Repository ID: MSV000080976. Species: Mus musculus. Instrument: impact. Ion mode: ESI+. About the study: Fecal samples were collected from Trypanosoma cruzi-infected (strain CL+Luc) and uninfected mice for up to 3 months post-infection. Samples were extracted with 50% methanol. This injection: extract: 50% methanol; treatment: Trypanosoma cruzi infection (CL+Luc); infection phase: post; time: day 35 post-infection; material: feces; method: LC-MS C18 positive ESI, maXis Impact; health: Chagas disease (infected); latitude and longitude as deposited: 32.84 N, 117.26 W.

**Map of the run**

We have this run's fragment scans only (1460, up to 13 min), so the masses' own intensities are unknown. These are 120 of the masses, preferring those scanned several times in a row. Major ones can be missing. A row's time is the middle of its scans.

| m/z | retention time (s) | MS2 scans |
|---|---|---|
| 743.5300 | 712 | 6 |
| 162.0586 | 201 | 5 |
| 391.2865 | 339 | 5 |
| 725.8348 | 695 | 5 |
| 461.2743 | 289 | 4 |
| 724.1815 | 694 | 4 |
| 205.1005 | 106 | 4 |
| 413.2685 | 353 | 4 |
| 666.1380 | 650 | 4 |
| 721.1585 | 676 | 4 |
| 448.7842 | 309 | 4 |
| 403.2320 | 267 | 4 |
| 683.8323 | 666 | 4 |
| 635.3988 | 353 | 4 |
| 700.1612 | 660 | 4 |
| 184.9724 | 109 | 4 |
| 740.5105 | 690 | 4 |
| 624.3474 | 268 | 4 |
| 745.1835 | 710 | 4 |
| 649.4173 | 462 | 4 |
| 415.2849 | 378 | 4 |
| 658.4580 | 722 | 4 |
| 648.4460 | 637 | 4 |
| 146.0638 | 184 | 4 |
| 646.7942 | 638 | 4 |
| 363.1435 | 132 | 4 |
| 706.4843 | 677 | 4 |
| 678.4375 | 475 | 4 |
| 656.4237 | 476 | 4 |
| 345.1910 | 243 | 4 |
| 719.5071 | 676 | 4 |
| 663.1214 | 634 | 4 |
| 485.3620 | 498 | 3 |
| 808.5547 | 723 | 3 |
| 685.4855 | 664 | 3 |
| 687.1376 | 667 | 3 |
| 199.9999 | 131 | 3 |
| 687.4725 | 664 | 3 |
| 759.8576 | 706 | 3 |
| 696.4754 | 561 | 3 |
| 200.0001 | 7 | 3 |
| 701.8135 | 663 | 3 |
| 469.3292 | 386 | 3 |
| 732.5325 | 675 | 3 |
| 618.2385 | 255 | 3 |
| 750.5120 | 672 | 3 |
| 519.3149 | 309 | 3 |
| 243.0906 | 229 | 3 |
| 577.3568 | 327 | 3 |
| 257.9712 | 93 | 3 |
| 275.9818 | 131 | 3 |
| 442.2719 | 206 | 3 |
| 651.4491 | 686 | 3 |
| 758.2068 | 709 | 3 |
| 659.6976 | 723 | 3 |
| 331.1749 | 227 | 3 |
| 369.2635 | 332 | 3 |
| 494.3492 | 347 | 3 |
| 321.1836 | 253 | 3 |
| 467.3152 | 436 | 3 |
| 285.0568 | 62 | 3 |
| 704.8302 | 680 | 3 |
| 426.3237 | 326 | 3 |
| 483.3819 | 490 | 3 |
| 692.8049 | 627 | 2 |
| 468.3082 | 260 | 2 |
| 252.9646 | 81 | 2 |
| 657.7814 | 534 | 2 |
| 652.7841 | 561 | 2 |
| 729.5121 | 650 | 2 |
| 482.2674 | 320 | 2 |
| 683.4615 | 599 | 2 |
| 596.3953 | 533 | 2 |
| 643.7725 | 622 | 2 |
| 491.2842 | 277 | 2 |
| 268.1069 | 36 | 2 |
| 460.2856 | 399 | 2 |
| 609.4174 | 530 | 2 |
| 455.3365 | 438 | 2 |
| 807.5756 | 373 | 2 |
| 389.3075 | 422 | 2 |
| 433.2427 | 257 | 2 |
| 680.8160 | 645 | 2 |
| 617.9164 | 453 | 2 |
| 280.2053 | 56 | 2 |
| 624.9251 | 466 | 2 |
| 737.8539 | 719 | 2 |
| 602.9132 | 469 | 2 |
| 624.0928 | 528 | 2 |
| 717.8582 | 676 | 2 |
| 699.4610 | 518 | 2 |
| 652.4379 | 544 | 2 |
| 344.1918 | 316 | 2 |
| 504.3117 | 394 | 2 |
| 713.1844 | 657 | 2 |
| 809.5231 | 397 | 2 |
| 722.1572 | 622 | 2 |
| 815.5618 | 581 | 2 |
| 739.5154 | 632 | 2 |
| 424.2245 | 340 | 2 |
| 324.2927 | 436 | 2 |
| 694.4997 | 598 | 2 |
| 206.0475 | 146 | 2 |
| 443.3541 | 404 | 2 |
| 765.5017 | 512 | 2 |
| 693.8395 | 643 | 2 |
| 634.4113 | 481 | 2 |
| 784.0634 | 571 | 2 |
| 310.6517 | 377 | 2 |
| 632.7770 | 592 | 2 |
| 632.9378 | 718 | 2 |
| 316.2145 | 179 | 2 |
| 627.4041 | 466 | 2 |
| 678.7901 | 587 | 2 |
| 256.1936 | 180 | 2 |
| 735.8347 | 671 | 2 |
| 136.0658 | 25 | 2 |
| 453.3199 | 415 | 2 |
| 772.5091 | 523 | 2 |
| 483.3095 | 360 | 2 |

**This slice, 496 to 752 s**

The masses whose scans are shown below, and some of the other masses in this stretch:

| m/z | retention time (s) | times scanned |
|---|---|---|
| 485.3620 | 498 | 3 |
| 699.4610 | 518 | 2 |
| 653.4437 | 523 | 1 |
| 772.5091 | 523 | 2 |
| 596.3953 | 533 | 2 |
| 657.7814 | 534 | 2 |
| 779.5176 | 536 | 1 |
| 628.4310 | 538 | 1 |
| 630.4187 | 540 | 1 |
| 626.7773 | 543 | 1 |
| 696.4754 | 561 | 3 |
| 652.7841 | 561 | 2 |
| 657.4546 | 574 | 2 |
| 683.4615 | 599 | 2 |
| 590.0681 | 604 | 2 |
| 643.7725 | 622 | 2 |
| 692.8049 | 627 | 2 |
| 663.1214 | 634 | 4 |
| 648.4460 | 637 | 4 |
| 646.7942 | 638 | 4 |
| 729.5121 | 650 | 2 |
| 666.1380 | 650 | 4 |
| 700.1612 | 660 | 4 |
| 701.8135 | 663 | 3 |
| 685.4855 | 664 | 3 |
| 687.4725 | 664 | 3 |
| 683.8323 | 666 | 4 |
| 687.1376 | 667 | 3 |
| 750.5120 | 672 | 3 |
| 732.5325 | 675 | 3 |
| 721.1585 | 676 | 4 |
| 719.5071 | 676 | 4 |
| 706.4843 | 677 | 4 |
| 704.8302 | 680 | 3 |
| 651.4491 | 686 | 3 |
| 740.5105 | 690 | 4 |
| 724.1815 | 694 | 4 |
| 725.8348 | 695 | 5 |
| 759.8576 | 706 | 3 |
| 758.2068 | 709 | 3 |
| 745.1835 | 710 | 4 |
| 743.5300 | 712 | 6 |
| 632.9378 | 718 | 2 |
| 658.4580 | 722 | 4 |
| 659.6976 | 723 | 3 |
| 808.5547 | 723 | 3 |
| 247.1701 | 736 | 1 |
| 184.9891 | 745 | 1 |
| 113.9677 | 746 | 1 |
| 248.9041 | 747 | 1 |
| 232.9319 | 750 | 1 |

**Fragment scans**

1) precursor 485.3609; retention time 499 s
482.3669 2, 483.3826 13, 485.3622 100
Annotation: Ion formula C29H50NaO4+; adduct and structure open. Another ion of the same compound would help confirm this.

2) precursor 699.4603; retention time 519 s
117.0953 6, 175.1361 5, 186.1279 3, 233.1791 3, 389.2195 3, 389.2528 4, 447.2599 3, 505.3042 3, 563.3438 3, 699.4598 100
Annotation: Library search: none. No formula scored well.

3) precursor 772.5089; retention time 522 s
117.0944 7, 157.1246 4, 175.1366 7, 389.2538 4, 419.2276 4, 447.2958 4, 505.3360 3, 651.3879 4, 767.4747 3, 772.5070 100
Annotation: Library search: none. No formula scored well.

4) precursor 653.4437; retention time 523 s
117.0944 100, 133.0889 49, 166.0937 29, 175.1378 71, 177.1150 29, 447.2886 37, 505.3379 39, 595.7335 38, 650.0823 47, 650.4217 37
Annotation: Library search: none. No formula scored well.

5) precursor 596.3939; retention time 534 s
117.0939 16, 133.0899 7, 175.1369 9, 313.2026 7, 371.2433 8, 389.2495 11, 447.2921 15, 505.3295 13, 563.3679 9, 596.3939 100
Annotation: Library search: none. No formula scored well. Losses from the precursor: C3H9NO2 to 505.3295.

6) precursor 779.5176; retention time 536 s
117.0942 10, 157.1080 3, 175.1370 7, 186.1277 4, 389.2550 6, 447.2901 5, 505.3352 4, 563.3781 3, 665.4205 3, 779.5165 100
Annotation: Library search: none. No formula scored well.

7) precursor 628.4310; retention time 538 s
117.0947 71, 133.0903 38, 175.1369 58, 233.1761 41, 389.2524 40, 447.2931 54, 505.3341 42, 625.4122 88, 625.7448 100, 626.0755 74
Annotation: Likely siloxane background ion. This scan alone may not settle the call. Estimated probability 0.93.

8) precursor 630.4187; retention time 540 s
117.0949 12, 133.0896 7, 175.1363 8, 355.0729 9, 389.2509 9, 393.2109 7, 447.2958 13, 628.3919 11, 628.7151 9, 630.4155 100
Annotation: Likely siloxane background ion. This scan alone may not settle the call. Estimated probability 0.93.

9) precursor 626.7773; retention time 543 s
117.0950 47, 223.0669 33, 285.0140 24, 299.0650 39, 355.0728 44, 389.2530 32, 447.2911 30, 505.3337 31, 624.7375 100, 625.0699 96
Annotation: Likely siloxane background ion. Estimated probability 0.95.

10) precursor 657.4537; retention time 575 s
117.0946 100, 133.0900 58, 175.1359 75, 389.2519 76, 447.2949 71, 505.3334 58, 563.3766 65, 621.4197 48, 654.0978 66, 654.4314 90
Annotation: Tentative composition C34H66NaO10+. The call may need more than this one scan. Much of the strong signal is not assigned to this ion.

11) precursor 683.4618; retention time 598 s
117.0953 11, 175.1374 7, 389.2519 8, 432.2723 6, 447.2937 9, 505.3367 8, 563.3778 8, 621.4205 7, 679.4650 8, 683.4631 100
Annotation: Ion C40H56FN8O+; neutral C40H55FN8O, RDBE 17; structure open.

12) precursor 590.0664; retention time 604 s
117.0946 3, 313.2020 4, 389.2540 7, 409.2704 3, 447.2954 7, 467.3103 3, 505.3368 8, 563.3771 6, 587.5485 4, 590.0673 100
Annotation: Likely inorganic or metal-containing ion. This scan alone may not settle the call. Estimated probability 0.78.

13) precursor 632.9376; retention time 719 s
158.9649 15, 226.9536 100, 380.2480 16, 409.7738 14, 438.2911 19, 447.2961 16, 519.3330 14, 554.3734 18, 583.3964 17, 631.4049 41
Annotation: Likely inorganic or metal-containing ion. This scan alone may not settle the call. Estimated probability 0.78.

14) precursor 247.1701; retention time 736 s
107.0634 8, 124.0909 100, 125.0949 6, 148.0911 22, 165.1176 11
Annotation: Tentative composition C12H19N6+. This scan alone may not settle the call. Much of the strong signal is not assigned to this ion.

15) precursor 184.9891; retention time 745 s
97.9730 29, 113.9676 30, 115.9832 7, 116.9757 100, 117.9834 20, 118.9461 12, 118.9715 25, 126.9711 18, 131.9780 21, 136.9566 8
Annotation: Likely inorganic or metal-containing ion. Estimated probability 0.80.

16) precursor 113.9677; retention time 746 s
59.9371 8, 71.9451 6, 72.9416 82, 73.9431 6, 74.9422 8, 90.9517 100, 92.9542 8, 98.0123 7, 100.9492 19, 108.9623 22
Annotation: Likely inorganic or metal-containing ion. Estimated probability 0.80.

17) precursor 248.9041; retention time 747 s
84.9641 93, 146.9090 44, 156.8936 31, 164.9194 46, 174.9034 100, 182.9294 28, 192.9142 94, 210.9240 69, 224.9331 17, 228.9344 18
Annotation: Likely inorganic or metal-containing ion. Estimated probability 0.80.

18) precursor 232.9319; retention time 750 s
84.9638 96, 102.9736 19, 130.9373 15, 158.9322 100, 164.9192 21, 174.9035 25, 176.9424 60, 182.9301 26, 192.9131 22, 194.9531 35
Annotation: Likely inorganic or metal-containing ion. Estimated probability 0.80.

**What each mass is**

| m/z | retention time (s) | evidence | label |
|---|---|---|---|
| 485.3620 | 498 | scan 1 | probably C29H50NaO4+ |
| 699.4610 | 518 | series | probably a PEG-type polymer or detergent, one of a series 44.026 Da apart in neutral mass |
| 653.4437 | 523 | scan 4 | unlabelled |
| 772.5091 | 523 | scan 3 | unlabelled |
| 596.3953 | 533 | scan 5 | unlabelled |
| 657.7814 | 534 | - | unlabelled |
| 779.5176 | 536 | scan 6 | unlabelled |
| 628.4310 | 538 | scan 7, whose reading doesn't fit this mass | unlabelled |
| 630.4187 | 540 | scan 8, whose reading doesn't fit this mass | unlabelled |
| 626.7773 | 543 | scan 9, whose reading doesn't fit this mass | unlabelled |
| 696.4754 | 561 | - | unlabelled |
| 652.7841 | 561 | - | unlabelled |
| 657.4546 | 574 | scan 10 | tentatively C34H66NaO10+ (the spectrum may be mixed), in a PEG-type series, so probably a contaminant |
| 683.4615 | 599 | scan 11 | C40H56FN8O+ |
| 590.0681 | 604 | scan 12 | probably an inorganic or metal-containing ion |
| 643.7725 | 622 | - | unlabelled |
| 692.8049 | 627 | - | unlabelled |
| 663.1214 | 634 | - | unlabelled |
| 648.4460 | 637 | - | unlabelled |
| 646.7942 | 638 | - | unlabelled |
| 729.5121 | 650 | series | probably a PEG-type polymer or detergent, one of a series 44.026 Da apart in neutral mass |
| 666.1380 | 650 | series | probably a PEG-type polymer or detergent, one of a series 44.026 Da apart in neutral mass |
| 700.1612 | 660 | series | probably a PEG-type polymer or detergent, one of a series 44.026 Da apart in neutral mass |
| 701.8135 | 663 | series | probably a PEG-type polymer or detergent, one of a series 44.026 Da apart in neutral mass |
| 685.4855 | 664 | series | probably a PEG-type polymer or detergent, one of a series 44.026 Da apart in neutral mass |
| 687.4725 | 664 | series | probably a PEG-type polymer or detergent, one of a series 44.026 Da apart in neutral mass |
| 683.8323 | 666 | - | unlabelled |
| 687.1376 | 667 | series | probably a PEG-type polymer or detergent, one of a series 44.026 Da apart in neutral mass |
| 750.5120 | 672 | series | probably a PEG-type polymer or detergent, one of a series 44.026 Da apart in neutral mass |
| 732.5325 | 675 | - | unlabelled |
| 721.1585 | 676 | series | probably a PEG-type polymer or detergent, one of a series 44.026 Da apart in neutral mass |
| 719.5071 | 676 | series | probably a PEG-type polymer or detergent, one of a series 44.026 Da apart in neutral mass |
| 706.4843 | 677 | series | probably a PEG-type polymer or detergent, one of a series 44.026 Da apart in neutral mass |
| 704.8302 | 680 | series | probably a PEG-type polymer or detergent, one of a series 44.026 Da apart in neutral mass |
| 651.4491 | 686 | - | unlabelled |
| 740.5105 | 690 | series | probably a PEG-type polymer or detergent, one of a series 44.026 Da apart in neutral mass |
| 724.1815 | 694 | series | probably a PEG-type polymer or detergent, one of a series 44.026 Da apart in neutral mass |
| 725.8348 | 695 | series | probably a PEG-type polymer or detergent, one of a series 44.026 Da apart in neutral mass |
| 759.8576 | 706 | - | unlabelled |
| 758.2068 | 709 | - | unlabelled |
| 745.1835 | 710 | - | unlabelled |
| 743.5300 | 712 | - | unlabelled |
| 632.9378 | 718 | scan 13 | probably an inorganic or metal-containing ion |
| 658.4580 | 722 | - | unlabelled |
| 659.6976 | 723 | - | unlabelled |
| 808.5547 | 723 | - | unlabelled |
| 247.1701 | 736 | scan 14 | tentatively C12H19N6+ (the spectrum may be mixed) |
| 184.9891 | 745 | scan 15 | probably an inorganic or metal-containing ion |
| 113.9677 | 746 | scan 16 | probably an inorganic or metal-containing ion |
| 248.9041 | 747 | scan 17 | probably an inorganic or metal-containing ion |
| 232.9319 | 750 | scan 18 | probably an inorganic or metal-containing ion |